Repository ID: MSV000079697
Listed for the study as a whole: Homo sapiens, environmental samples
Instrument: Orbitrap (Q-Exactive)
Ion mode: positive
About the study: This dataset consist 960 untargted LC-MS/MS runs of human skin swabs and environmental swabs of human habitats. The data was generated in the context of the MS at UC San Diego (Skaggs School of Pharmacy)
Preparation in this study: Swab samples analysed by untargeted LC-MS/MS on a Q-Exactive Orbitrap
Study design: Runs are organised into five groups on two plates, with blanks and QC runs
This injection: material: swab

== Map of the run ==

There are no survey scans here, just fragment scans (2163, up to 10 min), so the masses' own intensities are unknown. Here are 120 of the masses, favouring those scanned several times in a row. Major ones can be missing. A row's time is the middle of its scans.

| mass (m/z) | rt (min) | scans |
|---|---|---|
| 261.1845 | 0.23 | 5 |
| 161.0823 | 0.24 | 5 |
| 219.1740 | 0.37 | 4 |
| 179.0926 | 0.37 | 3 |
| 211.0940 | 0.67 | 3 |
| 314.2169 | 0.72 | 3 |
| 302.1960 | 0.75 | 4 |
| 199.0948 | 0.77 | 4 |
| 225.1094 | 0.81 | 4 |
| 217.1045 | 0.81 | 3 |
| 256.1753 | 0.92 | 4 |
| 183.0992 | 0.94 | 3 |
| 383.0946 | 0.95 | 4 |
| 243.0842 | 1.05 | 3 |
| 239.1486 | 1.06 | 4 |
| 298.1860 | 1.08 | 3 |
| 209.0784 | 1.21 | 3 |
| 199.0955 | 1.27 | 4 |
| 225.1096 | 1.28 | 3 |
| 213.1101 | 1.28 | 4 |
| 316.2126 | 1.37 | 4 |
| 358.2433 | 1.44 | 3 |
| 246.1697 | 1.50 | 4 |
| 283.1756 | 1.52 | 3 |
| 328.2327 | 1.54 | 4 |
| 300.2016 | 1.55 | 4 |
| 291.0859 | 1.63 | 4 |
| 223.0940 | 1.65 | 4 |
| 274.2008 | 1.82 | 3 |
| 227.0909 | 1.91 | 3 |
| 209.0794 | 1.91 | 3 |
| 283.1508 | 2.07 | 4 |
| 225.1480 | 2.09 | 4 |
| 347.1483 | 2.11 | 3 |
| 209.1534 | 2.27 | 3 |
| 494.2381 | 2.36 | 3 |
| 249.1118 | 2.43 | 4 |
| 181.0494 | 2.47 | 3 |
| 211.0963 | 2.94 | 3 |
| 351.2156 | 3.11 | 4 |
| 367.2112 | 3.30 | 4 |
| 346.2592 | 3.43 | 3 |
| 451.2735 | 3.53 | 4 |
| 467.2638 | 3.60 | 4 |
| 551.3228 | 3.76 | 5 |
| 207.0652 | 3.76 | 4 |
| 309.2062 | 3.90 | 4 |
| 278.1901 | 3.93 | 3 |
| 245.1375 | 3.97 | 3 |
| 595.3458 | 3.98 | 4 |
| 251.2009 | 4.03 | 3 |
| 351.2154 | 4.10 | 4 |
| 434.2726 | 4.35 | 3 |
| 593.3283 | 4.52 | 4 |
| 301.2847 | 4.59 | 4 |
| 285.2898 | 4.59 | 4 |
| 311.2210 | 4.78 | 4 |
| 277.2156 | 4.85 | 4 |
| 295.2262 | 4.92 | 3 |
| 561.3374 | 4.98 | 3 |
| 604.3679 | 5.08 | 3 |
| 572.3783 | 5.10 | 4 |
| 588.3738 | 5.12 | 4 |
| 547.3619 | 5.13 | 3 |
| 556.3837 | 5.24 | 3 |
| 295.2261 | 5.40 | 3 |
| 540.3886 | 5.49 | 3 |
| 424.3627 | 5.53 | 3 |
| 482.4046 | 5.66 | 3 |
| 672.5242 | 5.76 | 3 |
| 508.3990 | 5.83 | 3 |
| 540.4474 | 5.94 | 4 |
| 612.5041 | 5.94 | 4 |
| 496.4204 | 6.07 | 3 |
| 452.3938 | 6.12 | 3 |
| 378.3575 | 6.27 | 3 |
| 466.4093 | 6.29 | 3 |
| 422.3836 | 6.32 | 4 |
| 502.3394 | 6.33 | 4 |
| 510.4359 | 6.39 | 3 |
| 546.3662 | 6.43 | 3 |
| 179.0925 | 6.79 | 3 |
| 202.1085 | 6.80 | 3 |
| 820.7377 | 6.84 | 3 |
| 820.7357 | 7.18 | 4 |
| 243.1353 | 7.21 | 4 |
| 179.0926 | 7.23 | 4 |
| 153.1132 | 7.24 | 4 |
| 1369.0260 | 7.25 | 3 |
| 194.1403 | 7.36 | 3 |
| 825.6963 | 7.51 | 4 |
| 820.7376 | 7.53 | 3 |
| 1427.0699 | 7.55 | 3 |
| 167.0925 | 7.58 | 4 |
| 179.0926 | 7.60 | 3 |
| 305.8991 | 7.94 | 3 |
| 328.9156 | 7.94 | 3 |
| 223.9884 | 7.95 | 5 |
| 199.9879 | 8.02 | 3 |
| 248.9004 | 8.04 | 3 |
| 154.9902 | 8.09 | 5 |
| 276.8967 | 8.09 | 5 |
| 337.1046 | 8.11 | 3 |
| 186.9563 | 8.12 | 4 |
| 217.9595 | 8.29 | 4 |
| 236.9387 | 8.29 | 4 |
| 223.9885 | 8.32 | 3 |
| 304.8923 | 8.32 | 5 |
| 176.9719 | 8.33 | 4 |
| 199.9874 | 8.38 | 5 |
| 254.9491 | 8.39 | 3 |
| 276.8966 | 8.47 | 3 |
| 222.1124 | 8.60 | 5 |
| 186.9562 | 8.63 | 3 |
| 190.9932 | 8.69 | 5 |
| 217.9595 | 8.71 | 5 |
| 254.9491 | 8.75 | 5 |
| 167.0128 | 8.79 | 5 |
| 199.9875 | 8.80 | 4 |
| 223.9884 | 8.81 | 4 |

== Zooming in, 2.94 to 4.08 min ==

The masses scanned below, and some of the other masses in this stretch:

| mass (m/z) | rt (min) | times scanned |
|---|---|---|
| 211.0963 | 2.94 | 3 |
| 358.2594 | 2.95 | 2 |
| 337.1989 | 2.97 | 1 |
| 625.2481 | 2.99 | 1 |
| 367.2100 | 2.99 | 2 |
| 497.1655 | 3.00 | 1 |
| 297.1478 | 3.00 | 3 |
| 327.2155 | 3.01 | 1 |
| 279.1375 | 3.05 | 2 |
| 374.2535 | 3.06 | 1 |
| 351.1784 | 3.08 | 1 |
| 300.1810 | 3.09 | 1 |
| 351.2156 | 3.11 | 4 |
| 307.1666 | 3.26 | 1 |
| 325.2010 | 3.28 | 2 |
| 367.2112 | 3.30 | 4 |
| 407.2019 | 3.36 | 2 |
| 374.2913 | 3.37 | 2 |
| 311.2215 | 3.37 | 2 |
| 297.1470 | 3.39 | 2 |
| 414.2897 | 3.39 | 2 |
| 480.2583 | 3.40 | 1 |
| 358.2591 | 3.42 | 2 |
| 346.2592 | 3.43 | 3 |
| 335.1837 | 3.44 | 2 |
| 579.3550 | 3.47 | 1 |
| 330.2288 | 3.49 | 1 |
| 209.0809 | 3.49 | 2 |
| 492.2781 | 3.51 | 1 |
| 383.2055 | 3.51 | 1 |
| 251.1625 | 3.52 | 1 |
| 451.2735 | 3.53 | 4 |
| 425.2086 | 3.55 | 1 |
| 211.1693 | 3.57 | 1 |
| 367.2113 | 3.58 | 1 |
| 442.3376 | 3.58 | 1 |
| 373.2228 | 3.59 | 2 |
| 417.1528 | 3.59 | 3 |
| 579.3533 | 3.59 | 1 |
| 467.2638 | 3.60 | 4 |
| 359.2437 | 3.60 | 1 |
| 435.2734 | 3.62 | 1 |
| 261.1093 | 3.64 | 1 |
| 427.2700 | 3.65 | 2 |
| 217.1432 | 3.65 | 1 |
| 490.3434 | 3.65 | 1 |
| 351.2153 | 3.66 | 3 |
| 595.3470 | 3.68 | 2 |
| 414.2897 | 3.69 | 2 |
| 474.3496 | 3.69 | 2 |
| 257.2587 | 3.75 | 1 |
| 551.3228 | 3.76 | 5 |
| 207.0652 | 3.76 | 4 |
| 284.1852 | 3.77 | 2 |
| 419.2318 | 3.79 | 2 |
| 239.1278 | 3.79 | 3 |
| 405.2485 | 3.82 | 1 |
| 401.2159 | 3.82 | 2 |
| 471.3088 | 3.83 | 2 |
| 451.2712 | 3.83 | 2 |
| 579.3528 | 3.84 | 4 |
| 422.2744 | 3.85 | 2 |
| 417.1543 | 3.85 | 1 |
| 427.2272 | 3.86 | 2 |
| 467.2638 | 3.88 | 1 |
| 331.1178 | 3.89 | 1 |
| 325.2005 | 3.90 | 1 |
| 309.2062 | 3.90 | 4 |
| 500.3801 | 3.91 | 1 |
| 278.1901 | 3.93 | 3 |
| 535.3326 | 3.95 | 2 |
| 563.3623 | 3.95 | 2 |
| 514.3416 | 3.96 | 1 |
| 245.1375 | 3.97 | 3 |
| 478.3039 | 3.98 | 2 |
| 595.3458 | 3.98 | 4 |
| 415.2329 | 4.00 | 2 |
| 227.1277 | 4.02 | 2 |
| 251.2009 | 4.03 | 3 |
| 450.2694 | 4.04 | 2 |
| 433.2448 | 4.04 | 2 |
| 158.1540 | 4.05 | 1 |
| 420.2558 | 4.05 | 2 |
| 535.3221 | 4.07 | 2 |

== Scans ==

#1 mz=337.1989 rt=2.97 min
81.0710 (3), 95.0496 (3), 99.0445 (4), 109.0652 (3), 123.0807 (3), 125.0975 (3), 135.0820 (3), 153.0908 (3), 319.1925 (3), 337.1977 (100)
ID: Low-mass fragments fit 123.0807 C8H11O+, 109.0652 C7H9O+, 99.0445 C5H7O2+, 95.0496 C6H7O+.

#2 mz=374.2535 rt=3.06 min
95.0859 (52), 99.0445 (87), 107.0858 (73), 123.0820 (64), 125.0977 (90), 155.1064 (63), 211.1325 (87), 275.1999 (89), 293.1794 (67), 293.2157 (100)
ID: The ion is C19H36NO6+.

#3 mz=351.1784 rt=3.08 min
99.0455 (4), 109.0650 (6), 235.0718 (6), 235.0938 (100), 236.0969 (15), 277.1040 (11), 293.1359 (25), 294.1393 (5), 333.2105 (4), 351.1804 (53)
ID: C17H28NaO6+; most likely C17H28O6 as [M+Na]+. No structure assigned.
Peaks:
- m/z 109.0650 C7H9O+
- m/z 235.0938 C11H16NaO4+
- m/z 277.1040 C13H18NaO5+ loss of C4H10O
- m/z 293.1359 C14H22NaO5+ loss of C3H6O
- m/z 351.1804 precursor

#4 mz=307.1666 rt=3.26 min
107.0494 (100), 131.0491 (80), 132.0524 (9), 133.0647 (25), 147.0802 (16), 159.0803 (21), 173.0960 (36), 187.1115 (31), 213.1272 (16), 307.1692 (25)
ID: Formula candidates: C14H28O5P+ 0.18. Low-mass fragments fit 107.0494 C7H7O+.

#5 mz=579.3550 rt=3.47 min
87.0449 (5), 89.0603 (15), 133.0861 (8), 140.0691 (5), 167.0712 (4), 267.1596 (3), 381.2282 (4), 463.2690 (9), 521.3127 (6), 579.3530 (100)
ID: Low-mass fragments fit 167.0712 C9H11O3+, 133.0861 C6H13O3+, 89.0603 C4H9O2+, 87.0449 C4H7O2+. Often a marker: 133.0861 (polyethylene glycol unit), 89.0603 (polyethylene glycol unit); isomers are possible.

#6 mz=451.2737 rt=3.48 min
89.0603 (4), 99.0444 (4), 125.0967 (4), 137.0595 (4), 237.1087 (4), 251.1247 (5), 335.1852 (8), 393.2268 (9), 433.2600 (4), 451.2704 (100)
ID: Low-mass fragments fit 125.0967 C8H13O+, 99.0444 C5H7O2+, 89.0603 C4H9O2+. Often a marker: 89.0603 (polyethylene glycol unit); isomers are possible.

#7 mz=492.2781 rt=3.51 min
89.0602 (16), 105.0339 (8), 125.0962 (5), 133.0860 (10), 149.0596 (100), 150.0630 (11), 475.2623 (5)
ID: Likely O=C(OCCOCCOCCOCCOCCOCCOCCOCCO)c1ccccc1 (C23H38O10, [M+NH4]+). Likely class: Benzene and substituted derivatives.
Ranked candidates for C23H38O10 [M+NH4]+:
- O=C(OCCOCCOCCOCCOCCOCCOCCOCCO)c1ccccc1: 70%
- none of these: 30%
Peaks:
- m/z 89.0602 C4H9O2+
- m/z 105.0339 C7H5O+ benzoyl
- m/z 125.0962 C8H13O+
- m/z 133.0860 C6H13O3+
- m/z 149.0596 C9H9O2+

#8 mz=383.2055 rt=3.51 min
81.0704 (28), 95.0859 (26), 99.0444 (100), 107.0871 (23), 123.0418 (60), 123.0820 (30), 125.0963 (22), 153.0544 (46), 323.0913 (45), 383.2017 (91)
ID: Low-mass fragments fit 125.0963 C8H13O+, 99.0444 C5H7O2+, 95.0859 C7H11+, 81.0704 C6H9+.

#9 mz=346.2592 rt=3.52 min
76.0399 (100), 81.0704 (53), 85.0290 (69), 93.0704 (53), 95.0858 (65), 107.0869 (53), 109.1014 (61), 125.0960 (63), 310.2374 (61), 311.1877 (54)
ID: C18H36NO5+; most likely C18H35NO5 as [M+H]+. No structure assigned.

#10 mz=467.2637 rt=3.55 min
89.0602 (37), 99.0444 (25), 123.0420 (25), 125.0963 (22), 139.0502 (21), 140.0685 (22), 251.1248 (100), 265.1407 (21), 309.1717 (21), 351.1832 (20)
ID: Low-mass fragments fit 139.0502 C6H7N2O2+, 125.0963 C8H13O+, 99.0444 C5H7O2+, 89.0602 C4H9O2+. Often a marker: 89.0602 (polyethylene glycol unit); isomers are possible.

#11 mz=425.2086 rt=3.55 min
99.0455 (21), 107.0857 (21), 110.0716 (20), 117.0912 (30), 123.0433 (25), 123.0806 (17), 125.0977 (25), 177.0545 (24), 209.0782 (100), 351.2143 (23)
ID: Low-mass fragments fit 123.0806 C8H11O+, 117.0912 C6H13O2+, 110.0716 C5H8N3+, 107.0857 C8H11+. Often a marker: 110.0716 (histidine immonium); isomers are possible.

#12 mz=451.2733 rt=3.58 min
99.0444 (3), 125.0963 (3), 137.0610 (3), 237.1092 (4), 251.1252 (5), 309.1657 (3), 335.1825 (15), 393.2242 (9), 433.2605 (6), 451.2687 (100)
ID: Low-mass fragments fit 125.0963 C8H13O+, 99.0444 C5H7O2+.

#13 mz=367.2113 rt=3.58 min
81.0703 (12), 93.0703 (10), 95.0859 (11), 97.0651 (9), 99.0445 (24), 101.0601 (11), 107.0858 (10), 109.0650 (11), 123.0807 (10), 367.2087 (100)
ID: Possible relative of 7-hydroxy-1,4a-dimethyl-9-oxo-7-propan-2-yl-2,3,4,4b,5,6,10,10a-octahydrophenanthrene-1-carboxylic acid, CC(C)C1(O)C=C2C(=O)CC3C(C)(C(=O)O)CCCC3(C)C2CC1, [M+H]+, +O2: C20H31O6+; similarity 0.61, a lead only. Formula candidates: C20H31O6+ 0.29. Low-mass fragments fit 123.0807 C8H11O+, 109.0650 C7H9O+, 107.0858 C8H11+, 101.0601 C5H9O2+, 99.0445 C5H7O2+, 97.0651 C6H9O+, 95.0859 C7H11+, 93.0703 C7H9+, 81.0703 C6H9+.

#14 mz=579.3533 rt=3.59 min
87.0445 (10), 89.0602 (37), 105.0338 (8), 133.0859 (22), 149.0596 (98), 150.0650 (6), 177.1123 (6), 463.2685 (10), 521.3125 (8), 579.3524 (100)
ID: Ion formula probably C32H51O9+. This scan alone may not settle the call.
Peaks:
- m/z 87.0445 C4H7O2+
- m/z 105.0338 C7H5O+
- m/z 149.0596 C9H9O2+
- m/z 463.2685 C26H39O7+
- m/z 521.3125 C29H45O8+ loss of C3H6O
- m/z 579.3524 precursor

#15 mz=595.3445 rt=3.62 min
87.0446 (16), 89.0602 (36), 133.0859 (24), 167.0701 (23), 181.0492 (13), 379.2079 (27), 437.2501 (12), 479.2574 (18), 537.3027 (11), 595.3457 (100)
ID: Ion formula probably C27H56KO11+. This ion alone may not settle the call.
Peaks:
- m/z 87.0446 C4H7O2+
- m/z 89.0602 C4H9O2+
- m/z 133.0859 C6H13O3+
- m/z 167.0701 C9H11O3+
- m/z 181.0492 C9H9O4+
- m/z 537.3027 C24H50KO10+ loss of C3H6O
- m/z 595.3457 precursor

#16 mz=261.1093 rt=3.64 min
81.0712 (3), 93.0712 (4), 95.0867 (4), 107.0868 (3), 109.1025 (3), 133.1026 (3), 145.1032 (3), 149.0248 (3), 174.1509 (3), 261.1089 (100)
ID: Ion formula probably C13H18NaO4+. This scan alone may not settle the call.

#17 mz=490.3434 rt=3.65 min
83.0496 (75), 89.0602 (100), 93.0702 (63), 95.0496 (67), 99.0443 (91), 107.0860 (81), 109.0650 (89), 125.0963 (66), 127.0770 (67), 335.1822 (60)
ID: Low-mass fragments fit 125.0963 C8H13O+, 109.0650 C7H9O+, 107.0860 C8H11+, 99.0443 C5H7O2+, 95.0496 C6H7O+, 93.0702 C7H9+, 89.0602 C4H9O2+, 83.0496 C5H7O+. Often a marker: 89.0602 (polyethylene glycol unit); isomers are possible.

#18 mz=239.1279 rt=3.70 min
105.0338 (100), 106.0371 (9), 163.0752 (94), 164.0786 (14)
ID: C13H19O4+; most likely C13H18O4 as [M+H]+. No structure assigned. Likely class: Benzene and substituted derivatives.
Peaks:
- m/z 105.0338 C7H5O+
- m/z 163.0752 C10H11O2+ loss of C3H8O2

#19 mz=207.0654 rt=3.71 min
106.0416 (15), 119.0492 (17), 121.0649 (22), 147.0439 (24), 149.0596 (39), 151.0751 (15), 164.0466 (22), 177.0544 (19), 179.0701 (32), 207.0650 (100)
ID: The ion is C11H11O4+.
Ranked candidates:
- 4-(hydroxymethyl)-5,7-dimethoxy-3H-2-benzofuran-1-one, COc1cc(OC)c2c(c1CO)COC2=O as [M+H-H2O]+: 7%
- 5,7-dimethoxy-1-benzofuran-2-carbaldehyde, COc1cc(OC)c2oc(C=O)cc2c1 as [M+H]+: 4%
- none of these: 89%
Peaks:
- m/z 106.0416 C7H6O+•
- m/z 119.0492 C8H7O+ loss of C3H4O3
- m/z 121.0649 C8H9O+ loss of C3H2O3
- m/z 147.0439 C9H7O2+ loss of C2H4O2
- m/z 149.0596 C9H9O2+ loss of C2H2O2
- m/z 151.0751 C9H11O2+ loss of C2O2
- m/z 164.0466 C9H8O3+•
- m/z 177.0544 C10H9O3+ loss of CH2O
- m/z 179.0701 C10H11O3+ loss of CO
- m/z 207.0650 precursor

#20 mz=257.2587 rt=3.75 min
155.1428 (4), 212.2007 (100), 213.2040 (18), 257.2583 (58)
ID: Likely N-[3-(dimethylamino)propyl]decanamide, CCCCCCCCCC(=O)NCCCN(C)C (C15H32N2O, [M+H]+). Likely class: Fatty Acyls.
Ranked candidates for C15H32N2O [M+H]+:
- N-[3-(dimethylamino)propyl]decanamide, CCCCCCCCCC(=O)NCCCN(C)C: 79%
- none of these: 21%
Peaks:
- m/z 155.1428 C10H19O+
- m/z 212.2007 C13H26NO+ loss of C2H7N
- m/z 257.2583 precursor

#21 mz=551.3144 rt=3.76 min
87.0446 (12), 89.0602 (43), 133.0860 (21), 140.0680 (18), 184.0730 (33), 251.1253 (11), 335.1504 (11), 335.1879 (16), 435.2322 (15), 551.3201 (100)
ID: Low-mass fragments fit 133.0860 C6H13O3+, 89.0602 C4H9O2+, 87.0446 C4H7O2+. Often a marker: 133.0860 (polyethylene glycol unit), 89.0602 (polyethylene glycol unit); isomers are possible.

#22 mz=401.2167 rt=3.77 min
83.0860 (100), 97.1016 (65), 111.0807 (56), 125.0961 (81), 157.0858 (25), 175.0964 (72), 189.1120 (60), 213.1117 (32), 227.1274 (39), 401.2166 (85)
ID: Ion formula probably C20H33O8+.
Peaks:
- m/z 83.0860 C6H11+
- m/z 97.1016 C7H13+
- m/z 111.0807 C7H11O+
- m/z 125.0961 C8H13O+
- m/z 157.0858 C8H13O3+
- m/z 175.0964 C8H15O4+
- m/z 189.1120 C9H17O4+
- m/z 213.1117 C11H17O4+
- m/z 227.1274 C12H19O4+
- m/z 401.2166 precursor

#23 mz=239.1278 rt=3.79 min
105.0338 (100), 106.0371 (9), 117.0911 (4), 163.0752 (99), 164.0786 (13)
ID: C13H19O4+; most likely C13H18O4 as [M+H]+. No structure assigned. Likely class: Benzene and substituted derivatives.
Peaks:
- m/z 105.0338 C7H5O+
- m/z 117.0911 C6H13O2+
- m/z 163.0752 C10H11O2+ loss of C3H8O2

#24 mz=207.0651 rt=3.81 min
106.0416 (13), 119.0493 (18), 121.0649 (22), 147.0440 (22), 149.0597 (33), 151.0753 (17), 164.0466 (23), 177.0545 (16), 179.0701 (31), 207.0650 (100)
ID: The ion is C11H11O4+.
Peaks:
- m/z 106.0416 C7H6O+•
- m/z 119.0493 C8H7O+ loss of C3H4O3
- m/z 121.0649 C8H9O+ loss of C3H2O3
- m/z 147.0440 C9H7O2+ loss of C2H4O2
- m/z 149.0597 C9H9O2+ loss of C2H2O2
- m/z 151.0753 C9H11O2+ loss of C2O2
- m/z 164.0466 C9H8O3+•
- m/z 177.0545 C10H9O3+ loss of CH2O
- m/z 179.0701 C10H11O3+ loss of CO
- m/z 207.0650 precursor

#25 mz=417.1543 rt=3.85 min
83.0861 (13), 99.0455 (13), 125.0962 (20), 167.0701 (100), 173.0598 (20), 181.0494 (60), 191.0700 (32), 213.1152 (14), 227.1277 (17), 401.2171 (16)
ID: The ion is C22H25O8+.
Peaks:
- m/z 83.0861 C6H11+
- m/z 125.0962 C8H13O+
- m/z 167.0701 C9H11O3+
- m/z 173.0598 C11H9O2+
- m/z 181.0494 C9H9O4+
- m/z 191.0700 C11H11O3+
- m/z 227.1277 C12H19O4+

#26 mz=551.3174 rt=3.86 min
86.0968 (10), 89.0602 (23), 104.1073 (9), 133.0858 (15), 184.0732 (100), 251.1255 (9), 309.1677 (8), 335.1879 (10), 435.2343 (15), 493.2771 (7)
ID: Low-mass fragments fit 104.1073 C5H14NO+, 89.0602 C4H9O2+, 86.0968 C5H12N+. Often a marker: 89.0602 (polyethylene glycol unit); isomers are possible.

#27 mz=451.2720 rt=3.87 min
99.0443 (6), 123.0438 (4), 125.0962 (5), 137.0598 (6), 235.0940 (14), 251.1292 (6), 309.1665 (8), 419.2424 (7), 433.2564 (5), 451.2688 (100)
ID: Ion formula probably C21H40NO9+. The selected precursor is its M+1 isotope peak.

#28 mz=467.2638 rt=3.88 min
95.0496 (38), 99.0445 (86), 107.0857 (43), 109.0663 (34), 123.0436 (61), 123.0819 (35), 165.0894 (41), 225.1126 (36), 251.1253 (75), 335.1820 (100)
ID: Low-mass fragments fit 107.0857 C8H11+, 99.0445 C5H7O2+, 95.0496 C6H7O+.

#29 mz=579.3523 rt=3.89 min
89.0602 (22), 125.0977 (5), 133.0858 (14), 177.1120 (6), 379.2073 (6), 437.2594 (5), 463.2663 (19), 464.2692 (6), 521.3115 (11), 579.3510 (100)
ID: Ion formula probably C32H51O9+. This scan alone may not settle the call.

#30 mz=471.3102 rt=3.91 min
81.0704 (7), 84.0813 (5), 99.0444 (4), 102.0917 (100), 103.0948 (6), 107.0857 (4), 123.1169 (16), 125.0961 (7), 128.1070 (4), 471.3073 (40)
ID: Low-mass fragments fit 125.0961 C8H13O+, 123.1169 C9H15+, 102.0917 C5H12NO+, 84.0813 C5H10N+, 81.0704 C6H9+.

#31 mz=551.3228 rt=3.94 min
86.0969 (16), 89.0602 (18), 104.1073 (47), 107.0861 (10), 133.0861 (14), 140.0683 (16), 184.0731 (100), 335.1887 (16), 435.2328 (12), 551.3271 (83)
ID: Low-mass fragments fit 133.0861 C6H13O3+, 107.0861 C8H11+, 104.1073 C5H14NO+, 89.0602 C4H9O2+, 86.0969 C5H12N+. Often a marker: 104.1073 (choline), 89.0602 (polyethylene glycol unit); isomers are possible.

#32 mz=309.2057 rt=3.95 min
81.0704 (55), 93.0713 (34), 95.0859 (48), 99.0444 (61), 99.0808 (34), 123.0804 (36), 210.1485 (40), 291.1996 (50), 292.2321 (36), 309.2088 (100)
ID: Low-mass fragments fit 123.0804 C8H11O+, 99.0808 C6H11O+, 99.0444 C5H7O2+, 95.0859 C7H11+, 81.0704 C6H9+.

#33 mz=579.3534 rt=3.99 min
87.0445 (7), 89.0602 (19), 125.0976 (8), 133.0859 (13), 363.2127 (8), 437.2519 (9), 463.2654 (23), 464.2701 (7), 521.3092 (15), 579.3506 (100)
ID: Ion formula probably C32H51O9+. This scan alone may not settle the call.

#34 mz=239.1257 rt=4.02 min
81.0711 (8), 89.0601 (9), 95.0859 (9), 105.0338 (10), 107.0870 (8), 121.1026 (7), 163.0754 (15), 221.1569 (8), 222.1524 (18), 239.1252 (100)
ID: Ion formula probably C11H20NaO4+. This spectrum alone may not be enough to confirm it.

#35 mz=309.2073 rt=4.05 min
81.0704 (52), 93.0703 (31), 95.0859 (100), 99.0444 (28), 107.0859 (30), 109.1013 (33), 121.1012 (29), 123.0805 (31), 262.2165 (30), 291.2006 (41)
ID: Low-mass fragments fit 123.0805 C8H11O+, 121.1012 C9H13+, 109.1013 C8H13+, 107.0859 C8H11+, 99.0444 C5H7O2+, 95.0859 C7H11+, 93.0703 C7H9+, 81.0704 C6H9+.

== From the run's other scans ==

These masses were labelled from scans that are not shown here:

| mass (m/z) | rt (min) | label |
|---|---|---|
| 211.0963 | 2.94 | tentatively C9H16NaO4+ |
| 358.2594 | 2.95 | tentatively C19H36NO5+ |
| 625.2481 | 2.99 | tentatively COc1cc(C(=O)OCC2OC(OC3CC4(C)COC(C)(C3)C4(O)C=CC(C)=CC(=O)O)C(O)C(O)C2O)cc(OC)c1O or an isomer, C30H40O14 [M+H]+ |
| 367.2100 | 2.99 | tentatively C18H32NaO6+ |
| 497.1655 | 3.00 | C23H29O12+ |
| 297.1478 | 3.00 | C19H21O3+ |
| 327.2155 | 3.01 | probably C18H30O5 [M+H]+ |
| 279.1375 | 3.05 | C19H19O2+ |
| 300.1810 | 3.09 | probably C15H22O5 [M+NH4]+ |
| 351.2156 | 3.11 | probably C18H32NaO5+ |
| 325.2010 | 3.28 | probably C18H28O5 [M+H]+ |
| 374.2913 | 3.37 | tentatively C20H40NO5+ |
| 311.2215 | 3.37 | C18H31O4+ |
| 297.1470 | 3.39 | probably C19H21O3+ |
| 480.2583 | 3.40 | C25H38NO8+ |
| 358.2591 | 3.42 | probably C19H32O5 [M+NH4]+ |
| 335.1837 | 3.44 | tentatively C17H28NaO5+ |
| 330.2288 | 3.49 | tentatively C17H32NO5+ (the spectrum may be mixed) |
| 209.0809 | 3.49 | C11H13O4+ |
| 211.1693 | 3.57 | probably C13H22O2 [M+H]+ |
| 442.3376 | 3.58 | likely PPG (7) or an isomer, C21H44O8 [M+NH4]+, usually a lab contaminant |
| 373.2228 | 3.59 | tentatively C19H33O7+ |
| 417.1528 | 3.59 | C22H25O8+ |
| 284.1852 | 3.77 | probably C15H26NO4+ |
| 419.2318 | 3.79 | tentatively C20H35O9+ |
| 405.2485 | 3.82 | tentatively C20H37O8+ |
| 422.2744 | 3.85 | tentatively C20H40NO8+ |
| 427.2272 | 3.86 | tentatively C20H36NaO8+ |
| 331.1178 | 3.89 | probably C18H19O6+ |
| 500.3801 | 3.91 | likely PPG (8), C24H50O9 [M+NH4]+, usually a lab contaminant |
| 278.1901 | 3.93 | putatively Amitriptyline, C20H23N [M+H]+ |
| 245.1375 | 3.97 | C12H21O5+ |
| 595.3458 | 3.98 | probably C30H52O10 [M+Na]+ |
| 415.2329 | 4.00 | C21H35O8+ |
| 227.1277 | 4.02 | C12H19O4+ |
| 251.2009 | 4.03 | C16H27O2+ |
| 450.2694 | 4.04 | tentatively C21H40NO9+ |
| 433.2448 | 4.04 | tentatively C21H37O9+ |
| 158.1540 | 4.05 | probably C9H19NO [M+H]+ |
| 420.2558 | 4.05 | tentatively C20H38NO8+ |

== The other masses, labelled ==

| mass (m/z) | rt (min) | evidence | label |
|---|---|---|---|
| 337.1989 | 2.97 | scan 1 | unknown |
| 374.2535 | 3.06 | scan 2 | probably C19H36NO6+ |
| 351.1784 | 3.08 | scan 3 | probably C17H28O6 [M+Na]+ |
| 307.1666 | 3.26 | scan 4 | unknown |
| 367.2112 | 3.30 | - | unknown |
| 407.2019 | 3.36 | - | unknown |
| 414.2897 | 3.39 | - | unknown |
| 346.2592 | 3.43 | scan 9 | probably C18H35NO5 [M+H]+ |
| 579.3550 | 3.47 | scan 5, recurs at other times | unknown (perhaps background, or a peak's tail) |
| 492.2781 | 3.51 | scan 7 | likely O=C(OCCOCCOCCOCCOCCOCCOCCOCCO)c1ccccc1, C23H38O10 [M+NH4]+, usually a lab contaminant |
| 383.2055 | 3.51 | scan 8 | unknown |
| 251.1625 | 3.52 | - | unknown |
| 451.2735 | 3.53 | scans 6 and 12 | unknown |
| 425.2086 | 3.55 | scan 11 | unknown |
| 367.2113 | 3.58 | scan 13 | unknown |
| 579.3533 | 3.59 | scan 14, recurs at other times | tentatively C32H51O9+ (perhaps background, or a peak's tail) |
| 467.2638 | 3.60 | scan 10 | unknown |
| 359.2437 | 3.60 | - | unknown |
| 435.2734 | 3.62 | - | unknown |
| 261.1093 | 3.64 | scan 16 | tentatively C13H18NaO4+ |
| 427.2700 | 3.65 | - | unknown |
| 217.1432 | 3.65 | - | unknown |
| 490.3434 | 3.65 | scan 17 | unknown |
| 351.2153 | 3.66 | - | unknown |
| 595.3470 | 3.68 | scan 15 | tentatively C27H56KO11+ |
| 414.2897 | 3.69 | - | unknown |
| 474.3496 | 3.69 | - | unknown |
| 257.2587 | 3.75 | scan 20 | likely N-[3-(dimethylamino)propyl]decanamide, C15H32N2O [M+H]+, usually a lab contaminant |
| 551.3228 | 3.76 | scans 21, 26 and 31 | unknown |
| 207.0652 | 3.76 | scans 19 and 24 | C11H11O4+ |
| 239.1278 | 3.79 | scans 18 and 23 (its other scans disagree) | probably C13H18O4 [M+H]+ |
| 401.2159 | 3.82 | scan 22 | tentatively C20H33O8+ |
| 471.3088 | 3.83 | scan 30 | unknown |
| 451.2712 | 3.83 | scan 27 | perhaps an isotope peak of C21H40NO9+ |
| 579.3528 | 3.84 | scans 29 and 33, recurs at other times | tentatively C32H51O9+ (perhaps background, or a peak's tail) |
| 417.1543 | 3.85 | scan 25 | C22H25O8+ |
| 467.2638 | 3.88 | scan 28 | unknown |
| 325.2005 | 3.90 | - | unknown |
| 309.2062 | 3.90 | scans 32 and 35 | unknown |
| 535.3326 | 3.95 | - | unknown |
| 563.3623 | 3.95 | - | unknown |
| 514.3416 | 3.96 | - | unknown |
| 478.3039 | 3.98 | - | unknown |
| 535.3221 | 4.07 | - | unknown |